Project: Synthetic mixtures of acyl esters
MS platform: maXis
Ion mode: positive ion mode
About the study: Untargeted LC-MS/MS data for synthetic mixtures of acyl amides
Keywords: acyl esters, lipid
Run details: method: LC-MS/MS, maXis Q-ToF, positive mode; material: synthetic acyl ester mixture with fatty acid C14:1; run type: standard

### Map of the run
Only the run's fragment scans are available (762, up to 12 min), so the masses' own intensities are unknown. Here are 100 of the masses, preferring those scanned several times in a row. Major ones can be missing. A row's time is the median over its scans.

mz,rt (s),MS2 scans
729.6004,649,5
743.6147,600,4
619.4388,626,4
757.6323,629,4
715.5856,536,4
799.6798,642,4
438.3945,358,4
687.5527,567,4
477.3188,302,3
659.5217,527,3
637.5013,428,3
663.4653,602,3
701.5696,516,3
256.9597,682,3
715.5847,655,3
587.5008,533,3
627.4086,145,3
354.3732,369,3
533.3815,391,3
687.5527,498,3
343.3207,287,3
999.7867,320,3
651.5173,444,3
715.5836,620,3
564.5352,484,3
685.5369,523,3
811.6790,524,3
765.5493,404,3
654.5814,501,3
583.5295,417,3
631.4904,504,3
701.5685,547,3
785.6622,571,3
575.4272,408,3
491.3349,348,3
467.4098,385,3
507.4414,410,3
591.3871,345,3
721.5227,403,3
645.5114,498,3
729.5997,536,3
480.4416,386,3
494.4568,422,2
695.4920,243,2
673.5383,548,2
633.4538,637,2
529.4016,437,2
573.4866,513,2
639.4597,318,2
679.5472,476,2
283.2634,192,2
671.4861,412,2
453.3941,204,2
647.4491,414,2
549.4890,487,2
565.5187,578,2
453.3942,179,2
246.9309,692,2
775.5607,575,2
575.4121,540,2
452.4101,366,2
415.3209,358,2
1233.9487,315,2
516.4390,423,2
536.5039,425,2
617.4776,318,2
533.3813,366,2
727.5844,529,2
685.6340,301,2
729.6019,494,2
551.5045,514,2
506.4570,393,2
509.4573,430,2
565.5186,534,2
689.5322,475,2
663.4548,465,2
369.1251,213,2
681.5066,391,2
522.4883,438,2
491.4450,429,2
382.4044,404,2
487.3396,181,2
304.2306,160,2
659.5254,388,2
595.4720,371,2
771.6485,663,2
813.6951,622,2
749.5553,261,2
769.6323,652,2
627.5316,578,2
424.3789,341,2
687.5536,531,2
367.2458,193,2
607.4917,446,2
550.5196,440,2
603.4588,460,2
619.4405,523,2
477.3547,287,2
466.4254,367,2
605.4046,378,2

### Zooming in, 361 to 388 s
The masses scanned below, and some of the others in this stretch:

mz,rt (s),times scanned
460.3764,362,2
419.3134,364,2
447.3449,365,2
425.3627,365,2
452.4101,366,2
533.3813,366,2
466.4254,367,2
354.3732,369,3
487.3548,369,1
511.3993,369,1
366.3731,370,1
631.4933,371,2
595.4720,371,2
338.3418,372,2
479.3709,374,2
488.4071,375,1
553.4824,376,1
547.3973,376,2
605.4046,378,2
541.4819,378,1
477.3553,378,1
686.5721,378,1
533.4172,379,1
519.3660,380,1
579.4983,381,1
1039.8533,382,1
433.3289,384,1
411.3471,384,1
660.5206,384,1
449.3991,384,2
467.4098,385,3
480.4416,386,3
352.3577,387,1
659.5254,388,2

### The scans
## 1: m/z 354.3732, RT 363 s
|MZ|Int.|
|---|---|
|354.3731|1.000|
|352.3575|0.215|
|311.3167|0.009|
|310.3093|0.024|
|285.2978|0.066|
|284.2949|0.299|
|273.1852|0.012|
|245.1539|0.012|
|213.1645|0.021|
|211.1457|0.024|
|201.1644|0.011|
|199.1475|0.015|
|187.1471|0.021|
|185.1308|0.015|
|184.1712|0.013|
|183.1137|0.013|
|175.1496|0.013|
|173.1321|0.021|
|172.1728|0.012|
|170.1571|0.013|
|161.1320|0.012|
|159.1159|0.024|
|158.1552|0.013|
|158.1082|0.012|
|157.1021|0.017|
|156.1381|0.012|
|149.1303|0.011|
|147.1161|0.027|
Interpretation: [M+H]+ of C23H47NO; probably amylamine-C18:0, CCCCCCCCCCCCCCCCCC(=O)NCCCCC or a near isomer. Confidence 0.74.
Peaks:
  156.1381 C9H18NO+ (C14H30 lost)
  284.2949 C18H38NO+ (C5H10 lost)
  310.3093 C20H40NO+ (C3H8 lost)
  354.3731 precursor

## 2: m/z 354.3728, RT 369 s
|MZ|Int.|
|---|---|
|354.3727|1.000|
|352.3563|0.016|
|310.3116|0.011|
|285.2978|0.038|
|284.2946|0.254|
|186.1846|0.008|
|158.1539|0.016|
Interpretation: C23H48NO+; most likely C23H47NO as [M+H]+. No structure assigned. Confidence 0.96.
Peaks:
  158.1539 C9H20NO+ (C14H28 lost)
  284.2946 C18H38NO+ (C5H10 lost)
  354.3727 precursor

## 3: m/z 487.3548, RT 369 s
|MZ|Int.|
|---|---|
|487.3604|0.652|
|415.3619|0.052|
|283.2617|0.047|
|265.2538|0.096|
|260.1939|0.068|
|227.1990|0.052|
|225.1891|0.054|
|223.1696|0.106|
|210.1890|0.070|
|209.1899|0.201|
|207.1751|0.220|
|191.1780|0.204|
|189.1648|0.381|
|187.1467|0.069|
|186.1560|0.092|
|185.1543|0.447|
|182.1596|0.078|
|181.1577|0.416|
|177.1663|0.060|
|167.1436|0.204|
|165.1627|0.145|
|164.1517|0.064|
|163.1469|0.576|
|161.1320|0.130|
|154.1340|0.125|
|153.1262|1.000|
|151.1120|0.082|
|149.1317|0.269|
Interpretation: Small ions: 161.1320 C12H17+, 149.1317 C11H17+.

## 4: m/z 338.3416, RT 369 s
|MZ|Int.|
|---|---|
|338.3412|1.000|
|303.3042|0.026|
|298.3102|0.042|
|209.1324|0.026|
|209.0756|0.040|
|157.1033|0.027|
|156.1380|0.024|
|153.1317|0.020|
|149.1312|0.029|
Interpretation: A weak lead: FA 22:1 amide, C22H43NO, [M+H]+. Confidence 0.53.
Peaks:
  149.1312 C11H17+
  156.1380 C9H18NO+ (C13H26 lost)
  298.3102 C19H40NO+ (C3H4 lost)
  303.3042 C22H39+ (H2O + NH3 lost)
  338.3412 precursor

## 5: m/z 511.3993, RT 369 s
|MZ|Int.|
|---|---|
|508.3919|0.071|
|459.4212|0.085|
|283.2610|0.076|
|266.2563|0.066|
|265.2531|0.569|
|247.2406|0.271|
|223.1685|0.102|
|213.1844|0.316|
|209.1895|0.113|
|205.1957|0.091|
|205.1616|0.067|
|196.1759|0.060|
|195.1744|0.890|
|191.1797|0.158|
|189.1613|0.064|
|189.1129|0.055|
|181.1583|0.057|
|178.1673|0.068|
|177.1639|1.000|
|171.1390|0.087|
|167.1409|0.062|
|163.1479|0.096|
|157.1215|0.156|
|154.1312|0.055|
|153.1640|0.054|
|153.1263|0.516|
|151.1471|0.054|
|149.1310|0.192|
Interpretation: Ion formula probably C30H55O6+. Confidence 0.59.
Peaks:
  151.1471 C11H19+
  153.1263 C10H17O+
  153.1640 C11H21+
  157.1215 C9H17O2+
  163.1479 C12H19+
  177.1639 C13H21+
  181.1583 C12H21O+
  191.1797 C14H23+
  195.1744 C13H23O+
  209.1895 C14H25O+
  213.1844 C13H25O2+
  223.1685 C14H23O2+
  247.2406 C18H31+

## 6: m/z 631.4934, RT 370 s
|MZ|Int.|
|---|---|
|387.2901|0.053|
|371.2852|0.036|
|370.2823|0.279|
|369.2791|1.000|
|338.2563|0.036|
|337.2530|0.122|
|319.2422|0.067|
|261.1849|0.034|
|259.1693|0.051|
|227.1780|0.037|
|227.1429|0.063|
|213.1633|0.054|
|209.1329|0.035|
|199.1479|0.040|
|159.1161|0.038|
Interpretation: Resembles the [M+H]+ spectrum of *OC1CCC2(C)C(C1)CC(O)C1C2CC(O)C2(C)C(C(C)CCC(=O)O)CCC12 with * = one 14:1 acyl chain (m/z 617.4776); the precursor differs by +CH2. That gives C39H66O6 ([M+H]+). Suggests one more CH2 (methylated form or homolog).
Peaks:
  159.1161 C12H15+
  199.1479 C15H19+
  209.1329 C16H17+
  213.1633 C16H21+
  227.1429 C16H19O+
  227.1780 C17H23+
  259.1693 C17H23O2+
  261.1849 C17H25O2+
  319.2422 C24H31+
  369.2791 C25H37O2+

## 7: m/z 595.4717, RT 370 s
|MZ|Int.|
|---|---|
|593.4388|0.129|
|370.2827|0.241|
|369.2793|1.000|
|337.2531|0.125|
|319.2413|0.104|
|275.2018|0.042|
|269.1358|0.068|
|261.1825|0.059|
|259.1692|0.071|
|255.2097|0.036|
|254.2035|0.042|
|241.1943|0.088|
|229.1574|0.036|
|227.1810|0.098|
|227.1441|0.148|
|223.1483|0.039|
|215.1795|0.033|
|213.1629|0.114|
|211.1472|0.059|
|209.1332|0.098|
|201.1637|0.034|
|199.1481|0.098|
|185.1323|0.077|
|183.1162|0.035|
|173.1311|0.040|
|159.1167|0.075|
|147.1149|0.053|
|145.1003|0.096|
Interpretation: Ion formula probably C39H63O4+.

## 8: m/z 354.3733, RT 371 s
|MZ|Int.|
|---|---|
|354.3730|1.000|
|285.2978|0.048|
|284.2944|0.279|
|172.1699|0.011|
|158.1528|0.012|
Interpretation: C23H48NO+; most likely C23H47NO as [M+H]+. No structure assigned. Confidence 0.97.
Peaks:
  158.1528 C9H20NO+ (C14H28 lost)
  284.2944 C18H38NO+ (C5H10 lost)
  354.3730 precursor

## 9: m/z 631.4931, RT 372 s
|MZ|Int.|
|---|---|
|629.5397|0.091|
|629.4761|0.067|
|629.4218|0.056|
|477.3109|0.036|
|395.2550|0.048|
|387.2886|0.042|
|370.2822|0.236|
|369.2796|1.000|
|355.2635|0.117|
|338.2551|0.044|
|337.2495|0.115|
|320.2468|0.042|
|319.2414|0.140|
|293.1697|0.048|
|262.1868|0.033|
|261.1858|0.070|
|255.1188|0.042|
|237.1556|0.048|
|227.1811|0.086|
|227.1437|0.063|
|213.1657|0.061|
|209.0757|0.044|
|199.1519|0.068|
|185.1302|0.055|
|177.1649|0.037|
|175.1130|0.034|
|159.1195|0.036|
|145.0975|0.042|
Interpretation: The ion is C39H67O6+. A better scan would help confirm this.

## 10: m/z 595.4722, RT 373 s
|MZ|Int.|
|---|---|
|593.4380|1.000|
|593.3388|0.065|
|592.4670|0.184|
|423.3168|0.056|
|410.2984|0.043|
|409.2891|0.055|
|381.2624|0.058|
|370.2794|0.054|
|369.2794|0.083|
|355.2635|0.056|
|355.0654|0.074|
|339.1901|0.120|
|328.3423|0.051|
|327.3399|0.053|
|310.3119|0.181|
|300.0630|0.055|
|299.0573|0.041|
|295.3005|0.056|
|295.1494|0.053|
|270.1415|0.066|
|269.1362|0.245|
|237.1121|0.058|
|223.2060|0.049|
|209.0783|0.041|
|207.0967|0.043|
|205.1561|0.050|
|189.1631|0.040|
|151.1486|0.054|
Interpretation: Ion formula probably C39H63O4+. Some main peaks are unassigned, so the spectrum may be mixed.

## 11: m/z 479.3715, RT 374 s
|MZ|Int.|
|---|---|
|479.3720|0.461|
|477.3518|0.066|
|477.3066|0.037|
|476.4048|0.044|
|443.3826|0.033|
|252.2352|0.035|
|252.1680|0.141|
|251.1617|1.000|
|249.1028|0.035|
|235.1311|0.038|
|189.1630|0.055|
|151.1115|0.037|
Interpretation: C27H52NaO5+; most likely C27H52O5 as [M+Na]+. No structure assigned. Confidence 0.91. Likely class: Glycerolipids.
Peaks:
  189.1630 C14H21+
  251.1617 C13H24NaO3+
  479.3720 precursor

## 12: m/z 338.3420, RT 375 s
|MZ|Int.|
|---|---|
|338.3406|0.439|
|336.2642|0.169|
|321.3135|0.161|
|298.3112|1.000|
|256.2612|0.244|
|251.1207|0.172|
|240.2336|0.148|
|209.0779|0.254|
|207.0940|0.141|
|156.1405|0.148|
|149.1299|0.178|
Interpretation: The ion is C22H44NO+.

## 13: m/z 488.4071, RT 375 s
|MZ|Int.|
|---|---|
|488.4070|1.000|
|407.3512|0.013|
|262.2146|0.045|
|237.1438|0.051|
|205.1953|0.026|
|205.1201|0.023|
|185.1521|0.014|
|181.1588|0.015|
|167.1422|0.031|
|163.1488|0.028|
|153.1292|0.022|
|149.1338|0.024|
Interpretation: The ion is C29H55NNaO3+. This ion alone may not settle the call.

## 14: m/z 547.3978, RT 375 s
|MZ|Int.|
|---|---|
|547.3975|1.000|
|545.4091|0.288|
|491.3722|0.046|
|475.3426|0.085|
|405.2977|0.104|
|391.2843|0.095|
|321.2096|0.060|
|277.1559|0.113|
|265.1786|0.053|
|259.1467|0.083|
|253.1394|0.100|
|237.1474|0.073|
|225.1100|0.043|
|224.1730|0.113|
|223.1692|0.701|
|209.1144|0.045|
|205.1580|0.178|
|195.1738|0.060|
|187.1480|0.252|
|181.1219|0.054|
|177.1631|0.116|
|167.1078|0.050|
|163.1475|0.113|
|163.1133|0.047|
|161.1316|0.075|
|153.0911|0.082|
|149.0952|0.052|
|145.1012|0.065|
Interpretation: Small ions: 163.1475 C12H19+, 161.1316 C12H17+, 153.0911 C9H13O2+, 145.1012 C11H13+.

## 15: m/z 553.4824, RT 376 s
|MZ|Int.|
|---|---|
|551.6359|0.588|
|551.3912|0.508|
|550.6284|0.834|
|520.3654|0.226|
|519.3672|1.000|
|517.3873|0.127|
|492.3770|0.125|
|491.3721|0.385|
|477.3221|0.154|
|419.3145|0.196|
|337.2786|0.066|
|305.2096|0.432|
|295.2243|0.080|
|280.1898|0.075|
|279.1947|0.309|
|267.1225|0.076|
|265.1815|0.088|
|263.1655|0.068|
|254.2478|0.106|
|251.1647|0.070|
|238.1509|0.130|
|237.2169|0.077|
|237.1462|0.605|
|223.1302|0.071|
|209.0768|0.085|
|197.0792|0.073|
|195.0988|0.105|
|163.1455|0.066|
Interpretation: Ion formula probably C34H65O5+. A better scan would help confirm this. Some main peaks are unassigned, so the spectrum may be mixed.

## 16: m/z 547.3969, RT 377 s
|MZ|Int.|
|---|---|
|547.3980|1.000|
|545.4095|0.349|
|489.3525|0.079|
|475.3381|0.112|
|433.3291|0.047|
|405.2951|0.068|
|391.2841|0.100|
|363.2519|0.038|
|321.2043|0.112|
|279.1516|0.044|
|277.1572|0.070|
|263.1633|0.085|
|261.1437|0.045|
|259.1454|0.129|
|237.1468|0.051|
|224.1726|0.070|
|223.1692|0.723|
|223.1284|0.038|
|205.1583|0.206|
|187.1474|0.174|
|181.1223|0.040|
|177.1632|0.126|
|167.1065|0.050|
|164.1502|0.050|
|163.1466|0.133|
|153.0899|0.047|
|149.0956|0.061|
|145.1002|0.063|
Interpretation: Small ions: 167.1065 C10H15O2+, 149.0956 C10H13O+.

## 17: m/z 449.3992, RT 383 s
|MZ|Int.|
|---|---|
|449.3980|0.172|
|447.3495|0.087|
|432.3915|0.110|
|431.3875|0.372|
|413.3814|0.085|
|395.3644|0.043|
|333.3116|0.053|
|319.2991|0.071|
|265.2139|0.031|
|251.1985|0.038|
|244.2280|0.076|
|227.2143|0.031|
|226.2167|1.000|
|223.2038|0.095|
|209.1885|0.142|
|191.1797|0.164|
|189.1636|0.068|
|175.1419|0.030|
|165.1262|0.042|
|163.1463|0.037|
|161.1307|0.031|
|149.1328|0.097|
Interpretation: The ion is C29H53O3+. This ion alone may not settle the call. Some main peaks are unassigned, so the spectrum may be mixed.

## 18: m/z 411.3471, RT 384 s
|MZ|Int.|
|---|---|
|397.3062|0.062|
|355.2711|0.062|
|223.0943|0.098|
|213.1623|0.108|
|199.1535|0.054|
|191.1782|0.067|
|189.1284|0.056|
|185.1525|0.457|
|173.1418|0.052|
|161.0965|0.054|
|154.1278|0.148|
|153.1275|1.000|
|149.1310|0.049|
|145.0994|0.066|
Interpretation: A weak lead: FA 15:1 ester of 3-hydroxydecanoic acid, C25H46O4, [M+H]+. Confidence 0.50.
Peaks:
  153.1275 C10H17O+
  161.0965 C11H13O+
  185.1525 C11H21O2+
  191.1782 C14H23+
  213.1623 C16H21+

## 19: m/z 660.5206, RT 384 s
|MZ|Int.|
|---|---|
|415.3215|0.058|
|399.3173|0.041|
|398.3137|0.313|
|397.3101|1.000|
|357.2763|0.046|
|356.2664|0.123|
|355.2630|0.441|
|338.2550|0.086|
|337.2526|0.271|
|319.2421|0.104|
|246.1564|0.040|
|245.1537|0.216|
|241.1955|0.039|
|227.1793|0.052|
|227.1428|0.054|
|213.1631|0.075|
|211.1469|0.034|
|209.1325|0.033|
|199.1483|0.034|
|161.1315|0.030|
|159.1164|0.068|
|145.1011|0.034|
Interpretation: Ion formula probably C40H70NO6+. Confidence 0.55.
Structure candidates for C40H66O6 [M+NH4]+, most likely first:
  CC1CCC2C(C)CCC3C(C)C(OC4CCC5(C)C(C4)CC(O)C4C5CC(O)C5(C)C(C(C)CCC(=O)O)CCC45)CC(O1)C23 (0.06)
  CC1CCC2C(C)C(OC3CCC4(C)C(C3)CC(O)C3C4CCC4(C)C(C(C)CCC(=O)O)CCC34)CC3OC(C)(O)CCC1C32 (0.04)
  not listed (0.90)
Peaks:
  159.1164 C12H15+
  213.1631 C16H21+
  227.1428 C16H19O+
  227.1793 C17H23+
  245.1537 C16H21O2+
  319.2421 C24H31+
  337.2526 C24H33O+
  355.2630 C24H35O2+
  397.3101 C27H41O2+

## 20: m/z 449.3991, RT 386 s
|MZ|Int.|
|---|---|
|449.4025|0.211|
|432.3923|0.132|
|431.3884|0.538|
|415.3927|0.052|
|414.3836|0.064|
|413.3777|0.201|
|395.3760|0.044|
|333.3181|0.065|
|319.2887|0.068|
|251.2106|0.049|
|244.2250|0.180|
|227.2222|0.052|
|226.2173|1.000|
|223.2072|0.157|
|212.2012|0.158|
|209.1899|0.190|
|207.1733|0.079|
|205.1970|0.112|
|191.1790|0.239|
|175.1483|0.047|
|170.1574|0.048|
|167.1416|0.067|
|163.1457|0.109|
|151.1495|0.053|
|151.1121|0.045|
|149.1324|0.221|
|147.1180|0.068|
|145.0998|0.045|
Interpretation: The ion is C29H53O3+. This ion alone may not settle the call.

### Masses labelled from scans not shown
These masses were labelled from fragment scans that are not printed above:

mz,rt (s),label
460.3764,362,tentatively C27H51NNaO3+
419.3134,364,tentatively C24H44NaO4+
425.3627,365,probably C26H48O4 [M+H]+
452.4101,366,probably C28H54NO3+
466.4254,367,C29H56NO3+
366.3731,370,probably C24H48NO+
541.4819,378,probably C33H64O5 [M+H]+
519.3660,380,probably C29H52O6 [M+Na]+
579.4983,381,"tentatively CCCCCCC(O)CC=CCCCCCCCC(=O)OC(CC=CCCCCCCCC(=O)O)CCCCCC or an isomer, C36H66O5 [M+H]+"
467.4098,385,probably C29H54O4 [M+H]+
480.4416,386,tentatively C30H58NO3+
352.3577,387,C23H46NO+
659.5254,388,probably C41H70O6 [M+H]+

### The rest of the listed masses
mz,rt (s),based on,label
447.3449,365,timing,probably [M+Na]+ of the molecule that gives 425.3627 (C26H48O4)
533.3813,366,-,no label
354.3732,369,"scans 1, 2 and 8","likely amylamine-C18:0 or an isomer, C23H47NO [M+H]+"
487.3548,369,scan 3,no label
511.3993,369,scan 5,tentatively C30H55O6+
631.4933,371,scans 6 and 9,probably C39H66O6 [M+H]+
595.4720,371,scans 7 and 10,tentatively C39H63O4+
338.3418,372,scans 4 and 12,"tentatively FA 22:1 amide, C22H43NO [M+H]+, usually a lab contaminant"
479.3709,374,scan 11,probably C27H52O5 [M+Na]+
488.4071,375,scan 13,probably C29H55NNaO3+
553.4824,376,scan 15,tentatively C34H65O5+ (the spectrum may be mixed)
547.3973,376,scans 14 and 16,no label
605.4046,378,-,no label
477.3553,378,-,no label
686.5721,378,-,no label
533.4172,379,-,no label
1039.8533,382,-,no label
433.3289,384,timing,probably [M+Na]+ of the molecule that gives 411.3471 (tentatively FA 15:1 ester of 3-hydroxydecanoic acid)
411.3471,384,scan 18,"tentatively FA 15:1 ester of 3-hydroxydecanoic acid, C25H46O4 [M+H]+"
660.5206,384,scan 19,tentatively C40H70NO6+
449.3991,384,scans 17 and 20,probably C29H53O3+ (the spectrum may be mixed)

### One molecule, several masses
- At 365 s, 2 masses probably come from one molecule, C26H48O4: 425.3627 [M+H]+ and 447.3449 [M+Na]+.
- At 384 s, 2 masses probably come from one molecule, tentatively FA 15:1 ester of 3-hydroxydecanoic acid (C25H46O4): 411.3471 [M+H]+ and 433.3289 [M+Na]+.